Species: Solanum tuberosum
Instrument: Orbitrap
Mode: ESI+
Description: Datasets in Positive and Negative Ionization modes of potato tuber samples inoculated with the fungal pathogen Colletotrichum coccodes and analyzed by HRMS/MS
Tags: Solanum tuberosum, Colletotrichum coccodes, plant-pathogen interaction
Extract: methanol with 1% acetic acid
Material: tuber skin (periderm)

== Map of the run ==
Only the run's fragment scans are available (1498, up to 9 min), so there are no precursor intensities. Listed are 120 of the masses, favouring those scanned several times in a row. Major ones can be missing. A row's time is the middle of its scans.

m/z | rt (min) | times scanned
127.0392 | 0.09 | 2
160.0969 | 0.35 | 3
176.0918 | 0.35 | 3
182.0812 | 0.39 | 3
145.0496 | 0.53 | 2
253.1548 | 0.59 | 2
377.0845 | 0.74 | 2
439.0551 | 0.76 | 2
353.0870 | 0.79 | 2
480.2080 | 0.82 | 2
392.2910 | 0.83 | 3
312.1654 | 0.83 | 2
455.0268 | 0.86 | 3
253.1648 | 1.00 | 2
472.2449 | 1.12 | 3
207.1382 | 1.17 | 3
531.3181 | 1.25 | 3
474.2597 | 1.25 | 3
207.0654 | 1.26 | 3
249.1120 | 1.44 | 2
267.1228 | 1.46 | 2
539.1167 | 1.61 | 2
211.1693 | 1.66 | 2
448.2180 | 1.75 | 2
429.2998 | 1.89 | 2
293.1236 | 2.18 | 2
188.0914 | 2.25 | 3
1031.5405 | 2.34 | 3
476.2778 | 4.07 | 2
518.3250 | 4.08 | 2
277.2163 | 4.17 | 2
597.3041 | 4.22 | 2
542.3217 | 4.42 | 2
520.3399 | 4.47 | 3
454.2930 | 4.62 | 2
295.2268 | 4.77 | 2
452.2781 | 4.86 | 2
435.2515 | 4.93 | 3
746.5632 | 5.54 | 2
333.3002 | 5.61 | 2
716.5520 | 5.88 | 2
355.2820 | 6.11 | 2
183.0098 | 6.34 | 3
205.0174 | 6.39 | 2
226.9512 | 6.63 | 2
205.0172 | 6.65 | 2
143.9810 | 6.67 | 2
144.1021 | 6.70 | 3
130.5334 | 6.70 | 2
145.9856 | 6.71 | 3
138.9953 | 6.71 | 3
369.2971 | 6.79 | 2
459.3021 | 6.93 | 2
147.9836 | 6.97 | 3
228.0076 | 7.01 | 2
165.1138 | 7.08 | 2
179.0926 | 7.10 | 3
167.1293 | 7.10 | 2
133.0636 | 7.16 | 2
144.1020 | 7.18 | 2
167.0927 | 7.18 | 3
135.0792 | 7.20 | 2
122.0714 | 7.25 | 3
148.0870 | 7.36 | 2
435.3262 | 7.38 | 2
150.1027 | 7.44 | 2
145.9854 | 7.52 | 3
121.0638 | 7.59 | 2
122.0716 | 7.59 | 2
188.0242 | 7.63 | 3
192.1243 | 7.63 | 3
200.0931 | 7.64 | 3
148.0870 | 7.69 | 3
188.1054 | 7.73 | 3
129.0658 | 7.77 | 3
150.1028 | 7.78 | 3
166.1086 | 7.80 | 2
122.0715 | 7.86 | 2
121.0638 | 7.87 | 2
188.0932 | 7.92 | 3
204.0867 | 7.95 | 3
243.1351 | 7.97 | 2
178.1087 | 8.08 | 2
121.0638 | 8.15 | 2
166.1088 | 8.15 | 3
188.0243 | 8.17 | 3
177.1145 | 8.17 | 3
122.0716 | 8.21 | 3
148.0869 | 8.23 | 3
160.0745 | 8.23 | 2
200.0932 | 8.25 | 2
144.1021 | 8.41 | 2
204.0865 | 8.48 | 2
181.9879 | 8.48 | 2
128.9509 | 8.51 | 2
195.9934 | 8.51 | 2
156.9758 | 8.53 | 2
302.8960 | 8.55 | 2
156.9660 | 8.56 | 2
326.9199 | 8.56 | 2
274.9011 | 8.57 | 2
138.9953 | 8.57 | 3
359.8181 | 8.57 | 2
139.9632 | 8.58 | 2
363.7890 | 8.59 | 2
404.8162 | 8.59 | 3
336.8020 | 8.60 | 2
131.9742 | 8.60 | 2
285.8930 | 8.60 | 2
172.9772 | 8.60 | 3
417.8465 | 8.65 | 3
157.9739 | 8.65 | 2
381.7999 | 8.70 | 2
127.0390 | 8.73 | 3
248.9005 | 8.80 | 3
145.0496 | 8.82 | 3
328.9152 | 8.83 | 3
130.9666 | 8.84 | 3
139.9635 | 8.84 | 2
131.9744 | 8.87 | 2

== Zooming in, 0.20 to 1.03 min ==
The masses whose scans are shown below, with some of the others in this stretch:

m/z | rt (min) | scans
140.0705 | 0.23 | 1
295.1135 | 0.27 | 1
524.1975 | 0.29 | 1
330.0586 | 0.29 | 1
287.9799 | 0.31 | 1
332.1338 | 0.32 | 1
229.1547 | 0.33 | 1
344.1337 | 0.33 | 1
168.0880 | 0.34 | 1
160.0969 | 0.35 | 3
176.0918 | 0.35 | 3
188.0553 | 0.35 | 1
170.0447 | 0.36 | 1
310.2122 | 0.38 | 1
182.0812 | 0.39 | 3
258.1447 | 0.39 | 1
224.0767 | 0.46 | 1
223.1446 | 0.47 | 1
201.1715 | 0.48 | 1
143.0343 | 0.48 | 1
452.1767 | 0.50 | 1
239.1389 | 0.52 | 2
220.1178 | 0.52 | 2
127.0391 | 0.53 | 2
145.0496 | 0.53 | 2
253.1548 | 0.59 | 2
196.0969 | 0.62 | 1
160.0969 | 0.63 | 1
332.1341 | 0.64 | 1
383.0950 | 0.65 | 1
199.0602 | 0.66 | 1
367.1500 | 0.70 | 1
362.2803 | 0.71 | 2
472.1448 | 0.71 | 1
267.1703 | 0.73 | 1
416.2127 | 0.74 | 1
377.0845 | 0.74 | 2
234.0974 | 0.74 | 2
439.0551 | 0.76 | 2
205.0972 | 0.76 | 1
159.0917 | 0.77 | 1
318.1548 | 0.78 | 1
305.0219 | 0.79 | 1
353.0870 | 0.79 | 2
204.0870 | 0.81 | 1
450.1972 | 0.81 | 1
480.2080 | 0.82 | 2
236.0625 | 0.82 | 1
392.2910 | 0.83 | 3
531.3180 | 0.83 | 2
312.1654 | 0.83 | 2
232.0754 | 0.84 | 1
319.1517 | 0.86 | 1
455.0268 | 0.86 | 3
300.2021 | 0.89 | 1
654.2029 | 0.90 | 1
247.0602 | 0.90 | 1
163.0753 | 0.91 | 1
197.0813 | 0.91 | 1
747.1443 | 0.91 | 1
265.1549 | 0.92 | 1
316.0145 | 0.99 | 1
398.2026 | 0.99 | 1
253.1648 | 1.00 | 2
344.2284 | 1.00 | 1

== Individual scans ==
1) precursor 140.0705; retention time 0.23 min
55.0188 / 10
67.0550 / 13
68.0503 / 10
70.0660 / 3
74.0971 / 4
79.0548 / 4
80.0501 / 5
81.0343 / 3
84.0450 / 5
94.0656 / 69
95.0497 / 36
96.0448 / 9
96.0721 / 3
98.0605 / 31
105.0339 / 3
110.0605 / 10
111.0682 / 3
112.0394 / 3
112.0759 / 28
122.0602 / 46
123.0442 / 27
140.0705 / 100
The ion is C7H10NO2+. Estimated probability 1.00.
Annotated peaks: 140.0705 C7H10NO2+ (precursor) | 123.0442 C7H7O2+ (NH3 lost) | 122.0602 C7H8NO+ (H2O lost) | 112.0759 C6H10NO+ (CO lost) | 112.0394 C5H6NO2+ (C2H4 lost) | 110.0605 C6H8NO+ (CH2O lost) | 105.0339 C7H5O+ (H2O + NH3 lost) | 98.0605 C5H8NO+ (C2H2O lost) | 96.0448 C5H6NO+ (C2H4O lost) | 95.0497 C6H7O+ (CH3NO lost) | 94.0656 C6H8N+ (CH2O2 lost) | 84.0450 C4H6NO+ (C3H4O lost) | 80.0501 C5H6N+ (C2H4O2 lost) | 79.0548 C6H7+ (CH3NO2 lost) | 70.0660 C4H8N+ (C3H2O2 lost) | 68.0503 C4H6N+ (C3H4O2 lost) | 67.0550 C5H7+ (C2H3NO2 lost) | 55.0188 C3H3O+ (C4H7NO lost)

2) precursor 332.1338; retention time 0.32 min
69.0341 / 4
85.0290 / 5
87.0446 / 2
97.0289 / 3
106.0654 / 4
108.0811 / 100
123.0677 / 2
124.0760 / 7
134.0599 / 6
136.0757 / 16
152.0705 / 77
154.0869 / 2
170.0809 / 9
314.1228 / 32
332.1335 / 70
Tentatively Pyridoxine + O-Hex, Cc1ncc(COC2OC(CO)C(O)C(O)C2O)c(CO)c1O or a related isomer (C14H21NO8, [M+H]+). Estimated probability 0.68. Likely class: Pyridines and derivatives.
Annotated peaks: 332.1335 C14H22NO8+ (precursor) | 314.1228 C14H20NO7+ (H2O lost) | 170.0809 C8H12NO3+ | 152.0705 C8H10NO2+ | 136.0757 C8H10NO+ | 134.0599 C8H8NO+ | 124.0760 C7H10NO+ | 108.0811 C7H10N+ | 85.0290 C4H5O2+
Chance of each structure for C14H21NO8 [M+H]+: Pyridoxine + O-Hex, Cc1ncc(COC2OC(CO)C(O)C(O)C2O)c(CO)c1O 24% | Cc1ncc(COCC2OC(O)C(O)C(O)C2O)c(CO)c1O 6% | Cc1ncc(COC2(CO)OC(CO)C(O)C2O)c(CO)c1O 4% | not listed 66%

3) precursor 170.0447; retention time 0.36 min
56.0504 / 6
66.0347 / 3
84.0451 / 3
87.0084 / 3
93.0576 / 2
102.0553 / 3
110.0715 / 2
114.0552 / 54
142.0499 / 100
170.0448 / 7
The ion is C7H8NO4+. Estimated probability 1.00.
Annotated peaks: 170.0448 C7H8NO4+ (precursor) | 142.0499 C6H8NO3+ (CO lost) | 114.0552 C5H8NO2+ (C2O2 lost) | 56.0504 C3H6N+

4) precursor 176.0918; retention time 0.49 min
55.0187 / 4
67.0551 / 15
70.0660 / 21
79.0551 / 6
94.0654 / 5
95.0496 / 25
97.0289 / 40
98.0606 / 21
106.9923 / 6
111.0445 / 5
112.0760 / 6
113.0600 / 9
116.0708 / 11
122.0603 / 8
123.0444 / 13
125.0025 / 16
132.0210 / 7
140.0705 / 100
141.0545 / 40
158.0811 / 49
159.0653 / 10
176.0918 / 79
C7H14NO4+; most likely C7H13NO4 as [M+H]+. No structure assigned. Estimated probability 0.72.
Annotated peaks: 176.0918 C7H14NO4+ (precursor) | 159.0653 C7H11O4+ (NH3 lost) | 158.0811 C7H12NO3+ (H2O lost) | 141.0545 C7H9O3+ (H2O + NH3 lost) | 140.0705 C7H10NO2+ (2 H2O lost) | 123.0444 C7H7O2+ (2 H2O + NH3 lost) | 122.0603 C7H8NO+ (3 H2O lost) | 116.0708 C5H10NO2+ (C2H4O2 lost) | 113.0600 C6H9O2+ (CH5NO2 lost) | 112.0760 C6H10NO+ (CH2O2 + H2O lost) | 111.0445 C6H7O2+ | 98.0606 C5H8NO+ (C2H6O3 lost) | 97.0289 C5H5O2+ | 95.0496 C6H7O+ | 94.0654 C6H8N+ | 79.0551 C6H7+ | 70.0660 C4H8N+ | 67.0551 C5H7+ | 55.0187 C3H3O+
Chance of each structure for C7H13NO4 [M+H]+: Calistegin B2, OC1C2CCC(O)(N2)C(O)C1O 7% | 3,5-dihydroxy-7-iminoheptanoic acid, N=CCC(O)CC(O)CC(=O)O 6% | not listed 87%

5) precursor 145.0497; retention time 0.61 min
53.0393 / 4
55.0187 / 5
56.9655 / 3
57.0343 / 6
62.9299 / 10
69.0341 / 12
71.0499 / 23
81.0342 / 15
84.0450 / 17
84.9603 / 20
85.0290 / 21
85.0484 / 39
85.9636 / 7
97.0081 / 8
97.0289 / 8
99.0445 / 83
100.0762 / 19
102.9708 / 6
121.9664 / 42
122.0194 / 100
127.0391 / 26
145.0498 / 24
The ion is C6H9O4+.

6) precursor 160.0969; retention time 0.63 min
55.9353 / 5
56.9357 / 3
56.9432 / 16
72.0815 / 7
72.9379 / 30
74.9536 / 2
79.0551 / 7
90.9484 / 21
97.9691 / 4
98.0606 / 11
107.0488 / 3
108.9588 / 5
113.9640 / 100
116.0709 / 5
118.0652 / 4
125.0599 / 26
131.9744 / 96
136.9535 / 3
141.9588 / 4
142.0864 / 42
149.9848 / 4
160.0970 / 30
Ion formula probably C7H14NO3+. Much of the strong signal is not assigned to this ion.

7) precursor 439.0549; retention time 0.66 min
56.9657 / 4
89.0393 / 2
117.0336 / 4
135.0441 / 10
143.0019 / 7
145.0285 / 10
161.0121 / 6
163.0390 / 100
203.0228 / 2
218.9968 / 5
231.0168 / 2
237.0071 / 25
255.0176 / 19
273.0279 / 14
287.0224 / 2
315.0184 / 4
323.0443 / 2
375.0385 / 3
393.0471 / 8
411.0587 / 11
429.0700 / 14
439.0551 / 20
Reads as calcium adduct ion (CaC17H19O11+). Estimated probability 0.75.

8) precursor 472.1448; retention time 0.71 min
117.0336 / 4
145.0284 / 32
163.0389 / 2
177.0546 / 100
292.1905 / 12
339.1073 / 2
The ion is C20H26NO12+. Estimated probability 0.95.
Annotated peaks: 177.0546 C10H9O3+ | 145.0284 C9H5O2+

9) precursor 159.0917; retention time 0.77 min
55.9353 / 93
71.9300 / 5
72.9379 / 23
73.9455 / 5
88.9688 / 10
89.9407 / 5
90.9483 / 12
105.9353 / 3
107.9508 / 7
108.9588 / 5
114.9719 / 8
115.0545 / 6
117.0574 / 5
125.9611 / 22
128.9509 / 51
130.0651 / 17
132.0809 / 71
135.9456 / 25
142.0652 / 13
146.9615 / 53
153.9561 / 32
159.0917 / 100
Reads as inorganic or metal-containing ion. Estimated probability 0.80.

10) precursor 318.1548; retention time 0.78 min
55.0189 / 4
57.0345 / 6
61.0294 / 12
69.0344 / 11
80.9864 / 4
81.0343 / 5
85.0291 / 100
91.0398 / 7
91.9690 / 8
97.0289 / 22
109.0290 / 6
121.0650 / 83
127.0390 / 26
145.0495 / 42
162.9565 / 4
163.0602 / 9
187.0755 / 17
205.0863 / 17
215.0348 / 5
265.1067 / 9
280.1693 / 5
Tentatively Salidroside, OCC1OC(OCCc2ccc(O)cc2)C(O)C(O)C1O or a related isomer (C14H20O7, [M+NH4]+). Estimated probability 0.68. Likely class: Organooxygen compounds.
Annotated peaks: 265.1067 C14H17O5+ (2 H2O + NH3 lost) | 205.0863 C12H13O3+ | 187.0755 C12H11O2+ | 163.0602 C6H11O5+ | 145.0495 C6H9O4+ | 127.0390 C6H7O3+ | 121.0650 C8H9O+ | 109.0290 C6H5O2+ | 97.0289 C5H5O2+ | 91.0398 C3H7O3+ | 85.0291 C4H5O2+ | 81.0343 C5H5O+ | 69.0344 C4H5O+ | 61.0294 C2H5O2+ | 57.0345 C3H5O+

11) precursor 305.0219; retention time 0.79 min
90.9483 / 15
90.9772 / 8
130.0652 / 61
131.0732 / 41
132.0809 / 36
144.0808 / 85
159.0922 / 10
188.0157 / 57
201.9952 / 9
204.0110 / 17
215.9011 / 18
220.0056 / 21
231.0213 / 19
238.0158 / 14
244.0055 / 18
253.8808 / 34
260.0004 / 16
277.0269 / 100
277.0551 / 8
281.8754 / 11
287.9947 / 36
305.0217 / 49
Reads as iron adduct ion (FeC12H13N2O4+). Estimated probability 0.71.

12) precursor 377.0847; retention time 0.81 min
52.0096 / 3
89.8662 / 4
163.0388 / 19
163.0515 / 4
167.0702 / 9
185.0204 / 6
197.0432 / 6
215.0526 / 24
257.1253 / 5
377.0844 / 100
[M+Na]+ of C16H18O9, probably Chlorogenic Acid, O=C(C=Cc1ccc(O)c(O)c1)OC1CC(O)(C(=O)O)CC(O)C1O. Estimated probability 0.71. Likely class: Organooxygen compounds.
Annotated peaks: 377.0844 C16H18NaO9+ (precursor) | 215.0526 C7H12NaO6+ | 197.0432 C7H10NaO5+ | 185.0204 C9H6NaO3+ | 167.0702 C9H11O3+ | 163.0388 C9H7O3+ caffeoyl acylium
Chance of each structure for C16H18O9 [M+Na]+: Chlorogenic Acid, O=C(C=Cc1ccc(O)c(O)c1)OC1CC(O)(C(=O)O)CC(O)C1O 71% | Cryptochlorogenic acid, O=C(C=Cc1ccc(O)c(O)c1)OC1C(O)CC(O)(C(=O)O)CC1O 5% | 1-Caffeoylquinic acid, O=C(C=Cc1ccc(O)c(O)c1)OC1(C(=O)O)CC(O)C(O)C(O)C1 3% | not listed 21%

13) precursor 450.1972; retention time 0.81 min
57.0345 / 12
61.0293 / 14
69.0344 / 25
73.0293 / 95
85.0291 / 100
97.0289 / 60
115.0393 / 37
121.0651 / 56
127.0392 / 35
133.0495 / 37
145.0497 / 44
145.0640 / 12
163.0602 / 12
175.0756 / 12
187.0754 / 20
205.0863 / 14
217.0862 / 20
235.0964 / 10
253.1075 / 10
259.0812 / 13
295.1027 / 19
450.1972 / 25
Tentatively OCC1OC(OCCc2ccc(O)cc2)C(OC2OCC(O)C(O)C2O)C(O)C1O or a related isomer (C19H28O11, [M+NH4]+). Estimated probability 0.52. Likely class: Organooxygen compounds.
Annotated peaks: 450.1972 C19H32NO11+ (precursor) | 295.1027 C11H19O9+ | 259.0812 C11H15O7+ | 253.1075 C13H17O5+ | 235.0964 C13H15O4+ | 217.0862 C13H13O3+ | 205.0863 C12H13O3+ | 187.0754 C12H11O2+ | 175.0756 C11H11O2+ | 163.0602 C6H11O5+ | 145.0497 C6H9O4+ | 133.0495 C5H9O4+ | 127.0392 C6H7O3+ | 121.0651 C8H9O+ | 115.0393 C5H7O3+ | 97.0289 C5H5O2+ | 85.0291 C4H5O2+ | 73.0293 C3H5O2+ | 69.0344 C4H5O+ | 61.0293 C2H5O2+ | 57.0345 C3H5O+
Chance of each structure for C19H28O11 [M+NH4]+: OCC1OC(OCCc2ccc(O)cc2)C(OC2OCC(O)C(O)C2O)C(O)C1O 29% | OCCc1ccc(OC2OC(COC3OCC(O)C(O)C3O)C(O)C(O)C2O)cc1 9% | Oc1ccc(CCOC2OC(COC3OCC(O)C(O)C3O)C(O)C(O)C2O)cc1 8% | Darendoside A, OCC1OC(OCCc2ccc(O)cc2)C(OC2OCC(O)(CO)C2O)C(O)C1O 3% | not listed 51%

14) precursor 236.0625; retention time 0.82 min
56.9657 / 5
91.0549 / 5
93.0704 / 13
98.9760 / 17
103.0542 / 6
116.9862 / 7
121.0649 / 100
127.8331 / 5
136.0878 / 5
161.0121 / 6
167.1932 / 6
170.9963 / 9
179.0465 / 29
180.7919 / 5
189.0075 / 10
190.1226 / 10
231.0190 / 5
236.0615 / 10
No formula scored well. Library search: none.

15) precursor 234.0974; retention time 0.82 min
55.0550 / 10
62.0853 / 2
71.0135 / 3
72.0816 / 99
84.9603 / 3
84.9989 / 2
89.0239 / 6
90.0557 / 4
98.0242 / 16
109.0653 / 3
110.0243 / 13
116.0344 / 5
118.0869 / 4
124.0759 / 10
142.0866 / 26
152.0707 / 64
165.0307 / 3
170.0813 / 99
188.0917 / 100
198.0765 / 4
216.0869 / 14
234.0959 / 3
Tentatively CC(C)C(NC(=O)C(O)CC(=O)O)C(=O)O (C9H15NO6, [M+H]+). Estimated probability 0.56. Likely class: Carboxylic acids and derivatives.
Annotated peaks: 234.0959 C9H16NO6+ (precursor) | 216.0869 C9H14NO5+ (H2O lost) | 188.0917 C8H14NO4+ (CH2O2 lost) | 170.0813 C8H12NO3+ (CH2O2 + H2O lost) | 152.0707 C8H10NO2+ | 142.0866 C7H12NO2+ (C2H4O4 lost) | 124.0759 C7H10NO+ | 118.0869 C5H12NO2+ | 116.0344 C4H6NO3+ | 110.0243 C5H4NO2+ | 98.0242 C4H4NO2+ | 89.0239 C3H5O3+ | 72.0816 C4H10N+ | 55.0550 C4H7+
Chance of each structure for C9H15NO6 [M+H]+: CC(C)C(NC(=O)C(O)CC(=O)O)C(=O)O 56% | CC(C)C(NC(=O)CC(O)C(=O)O)C(=O)O 15% | not listed 29%

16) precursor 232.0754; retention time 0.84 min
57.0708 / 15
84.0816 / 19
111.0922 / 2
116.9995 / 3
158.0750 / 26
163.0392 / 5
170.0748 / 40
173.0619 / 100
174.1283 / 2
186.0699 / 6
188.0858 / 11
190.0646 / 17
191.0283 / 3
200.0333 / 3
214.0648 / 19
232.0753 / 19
[M+H]+ of C8H13N3O3S, probably 2-[(5-tert-butyl-1H-1,2,4-triazol-3-yl)sulfinyl]acetic acid, CC(C)(C)c1nc(S(=O)CC(=O)O)n[nH]1. Estimated probability 0.77. Likely class: Thioethers.
Annotated peaks: 232.0753 C8H14N3O3S+ (precursor) | 214.0648 C8H12N3O2S+ (H2O lost) | 190.0646 C6H12N3O2S+ (C2H2O lost) | 188.0858 C7H14N3OS+ (CO2 lost) | 186.0699 C7H12N3OS+ (CH2O2 lost) | 170.0748 C7H12N3S+ (CH2O3 lost) | 158.0750 C6H12N3S+ (C2H2O3 lost) | 84.0816 C5H10N+ | 57.0708 C4H9+ from *C(C)(C)C
Chance of each structure for C8H13N3O3S [M+H]+: 2-[(5-tert-butyl-1H-1,2,4-triazol-3-yl)sulfinyl]acetic acid, CC(C)(C)c1nc(S(=O)CC(=O)O)n[nH]1 77% | not listed 23%

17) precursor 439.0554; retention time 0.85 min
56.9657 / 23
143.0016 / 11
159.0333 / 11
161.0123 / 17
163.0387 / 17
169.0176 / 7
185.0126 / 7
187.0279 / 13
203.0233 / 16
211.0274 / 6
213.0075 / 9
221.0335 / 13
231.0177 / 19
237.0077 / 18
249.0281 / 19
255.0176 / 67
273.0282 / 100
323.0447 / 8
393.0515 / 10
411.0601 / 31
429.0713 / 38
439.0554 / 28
Reads as metal adduct ion. Estimated probability 0.85.

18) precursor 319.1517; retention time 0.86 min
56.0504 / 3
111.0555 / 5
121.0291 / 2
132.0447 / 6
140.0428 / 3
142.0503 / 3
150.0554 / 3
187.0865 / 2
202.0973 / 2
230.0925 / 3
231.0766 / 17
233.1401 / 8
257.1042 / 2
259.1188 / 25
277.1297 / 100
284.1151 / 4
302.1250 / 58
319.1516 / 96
Ion formula probably C14H19N6O3+. Estimated probability 0.77.
Annotated peaks: 319.1516 C14H19N6O3+ (precursor) | 302.1250 C14H16N5O3+ (NH3 lost) | 284.1151 C14H14N5O2+ (H2O + NH3 lost) | 277.1297 C13H17N4O3+ (CH2N2 lost) | 259.1188 C13H15N4O2+ (CH4N2O lost) | 233.1401 C12H17N4O+ (C2H2N2O2 lost) | 231.0766 C12H11N2O3+ (C2H8N4 lost) | 132.0447 C8H6NO+ | 111.0555 C5H7N2O+

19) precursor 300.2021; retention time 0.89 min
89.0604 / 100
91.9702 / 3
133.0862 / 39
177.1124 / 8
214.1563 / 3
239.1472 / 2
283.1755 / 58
[M+NH4]+ of C12H26O7: Hexaethylene glycol, OCCOCCOCCOCCOCCOCCO. Estimated probability 0.94. Likely class: Organooxygen compounds.
Annotated peaks: 283.1755 C12H27O7+ (NH3 lost) | 133.0862 C6H13O3+ from *CCOCCOCCO | 89.0604 C4H9O2+ from *CCOCCO
Chance of each structure for C12H26O7 [M+NH4]+: Hexaethylene glycol, OCCOCCOCCOCCOCCOCCO 94% | not listed 6%

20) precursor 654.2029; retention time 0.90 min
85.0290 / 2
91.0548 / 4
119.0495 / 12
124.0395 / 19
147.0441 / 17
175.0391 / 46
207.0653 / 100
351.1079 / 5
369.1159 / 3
Ion formula probably C29H36NO16+. Estimated probability 0.69.
Annotated peaks: 351.1079 C17H19O8+ | 207.0653 C11H11O4+ | 175.0391 C10H7O3+ | 147.0441 C9H7O2+ | 124.0395 C6H6NO2+ | 119.0495 C8H7O+ | 91.0548 C7H7+

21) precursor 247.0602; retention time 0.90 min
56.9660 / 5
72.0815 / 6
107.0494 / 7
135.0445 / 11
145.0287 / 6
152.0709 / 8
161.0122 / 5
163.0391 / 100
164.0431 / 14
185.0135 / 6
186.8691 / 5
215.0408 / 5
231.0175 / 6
Low-mass fragments fit 107.0494 C7H7O+, 72.0815 C4H10N+. No formula scored well. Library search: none.

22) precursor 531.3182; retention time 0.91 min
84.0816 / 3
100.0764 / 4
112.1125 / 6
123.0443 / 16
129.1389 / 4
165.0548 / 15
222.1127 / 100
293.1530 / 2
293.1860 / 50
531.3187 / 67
[M+H]+ of C28H42N4O6, probably Kukoamine A, O=C(CCc1ccc(O)c(O)c1)NCCCNCCCCNCCCNC(=O)CCc1ccc(O)c(O)c1. Estimated probability 0.82.
Annotated peaks: 531.3187 C28H43N4O6+ (precursor) | 293.1860 C16H25N2O3+ from *CCCCNCCCNC(=O)CCc1ccc(O)c(O)c1 | 222.1127 C12H16NO3+ from *CCCNC(=O)CCc1ccc(O)c(O)c1 | 165.0548 C9H9O3+ from *C(=O)CCc1ccc(O)c(O)c1 | 123.0443 C7H7O2+ from *Cc1ccc(O)c(O)c1 | 112.1125 C7H14N+ | 100.0764 C5H10NO+
Chance of each structure for C28H42N4O6 [M+H]+: Kukoamine A, O=C(CCc1ccc(O)c(O)c1)NCCCNCCCCNCCCNC(=O)CCc1ccc(O)c(O)c1 82% | Kukoamine B, NCCCN(CCCCNCCCNC(=O)CCc1ccc(O)c(O)c1)C(=O)CCc1ccc(O)c(O)c1 14% | not listed 4%

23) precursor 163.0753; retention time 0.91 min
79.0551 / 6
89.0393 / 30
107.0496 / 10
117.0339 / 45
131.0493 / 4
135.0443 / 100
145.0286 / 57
The ion is C10H11O2+. Estimated probability 1.00.
Annotated peaks: 135.0443 C8H7O2+ (C2H4 lost) | 117.0339 C8H5O+ (C2H6O lost) | 107.0496 C7H7O+ (C3H4O lost) | 89.0393 C7H5+ (C3H6O2 lost) | 79.0551 C6H7+ (C4H4O2 lost)

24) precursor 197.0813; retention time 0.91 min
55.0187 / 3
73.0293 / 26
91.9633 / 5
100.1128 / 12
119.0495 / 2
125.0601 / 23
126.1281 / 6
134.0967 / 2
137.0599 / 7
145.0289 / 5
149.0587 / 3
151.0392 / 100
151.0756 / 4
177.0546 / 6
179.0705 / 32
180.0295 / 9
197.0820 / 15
The ion is C10H13O4+. Estimated probability 1.00. Likely class: Organooxygen compounds.
Annotated peaks: 197.0820 C10H13O4+ (precursor) | 179.0705 C10H11O3+ (H2O lost) | 151.0392 C8H7O3+ (C2H6O lost) | 145.0289 C9H5O2+ | 137.0599 C8H9O2+ (C2H4O2 lost) | 125.0601 C7H9O2+ (C3H4O2 lost) | 73.0293 C3H5O2+

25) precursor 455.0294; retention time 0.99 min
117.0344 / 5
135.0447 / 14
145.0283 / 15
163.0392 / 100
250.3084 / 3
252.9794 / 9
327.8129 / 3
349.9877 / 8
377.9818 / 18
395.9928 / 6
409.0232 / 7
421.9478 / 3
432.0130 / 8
Candidate ion formulas, none certain: C19H11N4O8S+ 0.10. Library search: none.

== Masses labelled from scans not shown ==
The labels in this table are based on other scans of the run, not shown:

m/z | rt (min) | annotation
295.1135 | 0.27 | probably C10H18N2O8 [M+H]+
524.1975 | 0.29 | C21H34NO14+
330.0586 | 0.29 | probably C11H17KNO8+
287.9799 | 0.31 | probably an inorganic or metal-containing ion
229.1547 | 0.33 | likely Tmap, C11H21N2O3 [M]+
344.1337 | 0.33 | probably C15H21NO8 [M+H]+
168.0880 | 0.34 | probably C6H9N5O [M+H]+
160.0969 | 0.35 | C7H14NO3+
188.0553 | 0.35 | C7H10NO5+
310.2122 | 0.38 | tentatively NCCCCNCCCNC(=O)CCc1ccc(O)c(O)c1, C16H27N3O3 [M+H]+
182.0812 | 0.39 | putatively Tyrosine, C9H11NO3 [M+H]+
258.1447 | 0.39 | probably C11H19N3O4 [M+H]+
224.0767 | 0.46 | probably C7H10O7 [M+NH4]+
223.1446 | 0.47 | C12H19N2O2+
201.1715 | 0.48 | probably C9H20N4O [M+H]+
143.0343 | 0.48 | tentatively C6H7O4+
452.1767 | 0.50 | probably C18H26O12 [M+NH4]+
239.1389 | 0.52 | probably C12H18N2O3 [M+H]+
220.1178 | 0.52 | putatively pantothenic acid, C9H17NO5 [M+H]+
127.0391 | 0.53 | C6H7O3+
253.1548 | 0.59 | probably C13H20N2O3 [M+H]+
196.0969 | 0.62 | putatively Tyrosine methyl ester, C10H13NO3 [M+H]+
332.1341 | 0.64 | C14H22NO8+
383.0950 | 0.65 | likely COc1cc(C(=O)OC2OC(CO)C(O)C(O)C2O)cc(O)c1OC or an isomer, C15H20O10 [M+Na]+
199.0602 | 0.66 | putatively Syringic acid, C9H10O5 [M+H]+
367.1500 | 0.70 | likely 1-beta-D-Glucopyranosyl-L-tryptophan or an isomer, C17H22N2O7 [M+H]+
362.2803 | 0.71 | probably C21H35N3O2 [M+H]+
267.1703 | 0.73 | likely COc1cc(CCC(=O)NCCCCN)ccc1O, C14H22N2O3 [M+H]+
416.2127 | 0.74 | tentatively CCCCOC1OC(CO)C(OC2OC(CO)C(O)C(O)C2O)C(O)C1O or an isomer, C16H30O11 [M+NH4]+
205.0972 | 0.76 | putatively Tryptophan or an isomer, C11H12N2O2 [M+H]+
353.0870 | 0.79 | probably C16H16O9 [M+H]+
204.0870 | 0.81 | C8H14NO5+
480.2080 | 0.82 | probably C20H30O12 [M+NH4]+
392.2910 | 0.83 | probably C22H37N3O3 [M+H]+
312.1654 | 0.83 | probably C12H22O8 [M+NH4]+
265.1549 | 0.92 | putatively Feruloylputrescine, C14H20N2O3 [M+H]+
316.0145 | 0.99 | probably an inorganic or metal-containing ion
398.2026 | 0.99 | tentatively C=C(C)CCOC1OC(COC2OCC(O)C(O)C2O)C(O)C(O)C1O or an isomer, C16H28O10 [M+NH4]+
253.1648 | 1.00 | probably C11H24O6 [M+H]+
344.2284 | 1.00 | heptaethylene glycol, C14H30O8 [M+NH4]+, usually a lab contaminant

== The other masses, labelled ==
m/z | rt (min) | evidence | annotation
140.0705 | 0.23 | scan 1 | C7H10NO2+
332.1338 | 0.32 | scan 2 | tentatively Pyridoxine + O-Hex or an isomer, C14H21NO8 [M+H]+
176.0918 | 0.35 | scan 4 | probably C7H13NO4 [M+H]+
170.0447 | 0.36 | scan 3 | C7H8NO4+
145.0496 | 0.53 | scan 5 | probably C6H9O4+
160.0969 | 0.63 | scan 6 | tentatively C7H14NO3+ (the spectrum may be mixed)
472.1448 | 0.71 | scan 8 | C20H26NO12+
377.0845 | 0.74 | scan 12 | likely Chlorogenic Acid, C16H18O9 [M+Na]+
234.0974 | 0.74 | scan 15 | tentatively CC(C)C(NC(=O)C(O)CC(=O)O)C(=O)O, C9H15NO6 [M+H]+
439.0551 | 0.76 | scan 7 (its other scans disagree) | probably a calcium adduct ion
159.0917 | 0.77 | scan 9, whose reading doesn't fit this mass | unlabelled
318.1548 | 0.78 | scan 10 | tentatively Salidroside or an isomer, C14H20O7 [M+NH4]+
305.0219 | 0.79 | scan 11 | probably an iron adduct ion
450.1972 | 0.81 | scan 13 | tentatively OCC1OC(OCCc2ccc(O)cc2)C(OC2OCC(O)C(O)C2O)C(O)C1O or an isomer, C19H28O11 [M+NH4]+
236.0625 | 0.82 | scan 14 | unlabelled
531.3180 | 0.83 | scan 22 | likely Kukoamine A, C28H42N4O6 [M+H]+
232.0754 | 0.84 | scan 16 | likely 2-[(5-tert-butyl-1H-1,2,4-triazol-3-yl)sulfinyl]acetic acid, C8H13N3O3S [M+H]+
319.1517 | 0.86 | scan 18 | tentatively C14H19N6O3+
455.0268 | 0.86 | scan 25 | unlabelled
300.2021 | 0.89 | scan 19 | Hexaethylene glycol, C12H26O7 [M+NH4]+, usually a lab contaminant
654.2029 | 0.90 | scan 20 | tentatively C29H36NO16+
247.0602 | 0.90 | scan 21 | unlabelled
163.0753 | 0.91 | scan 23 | C10H11O2+
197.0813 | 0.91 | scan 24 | C10H13O4+
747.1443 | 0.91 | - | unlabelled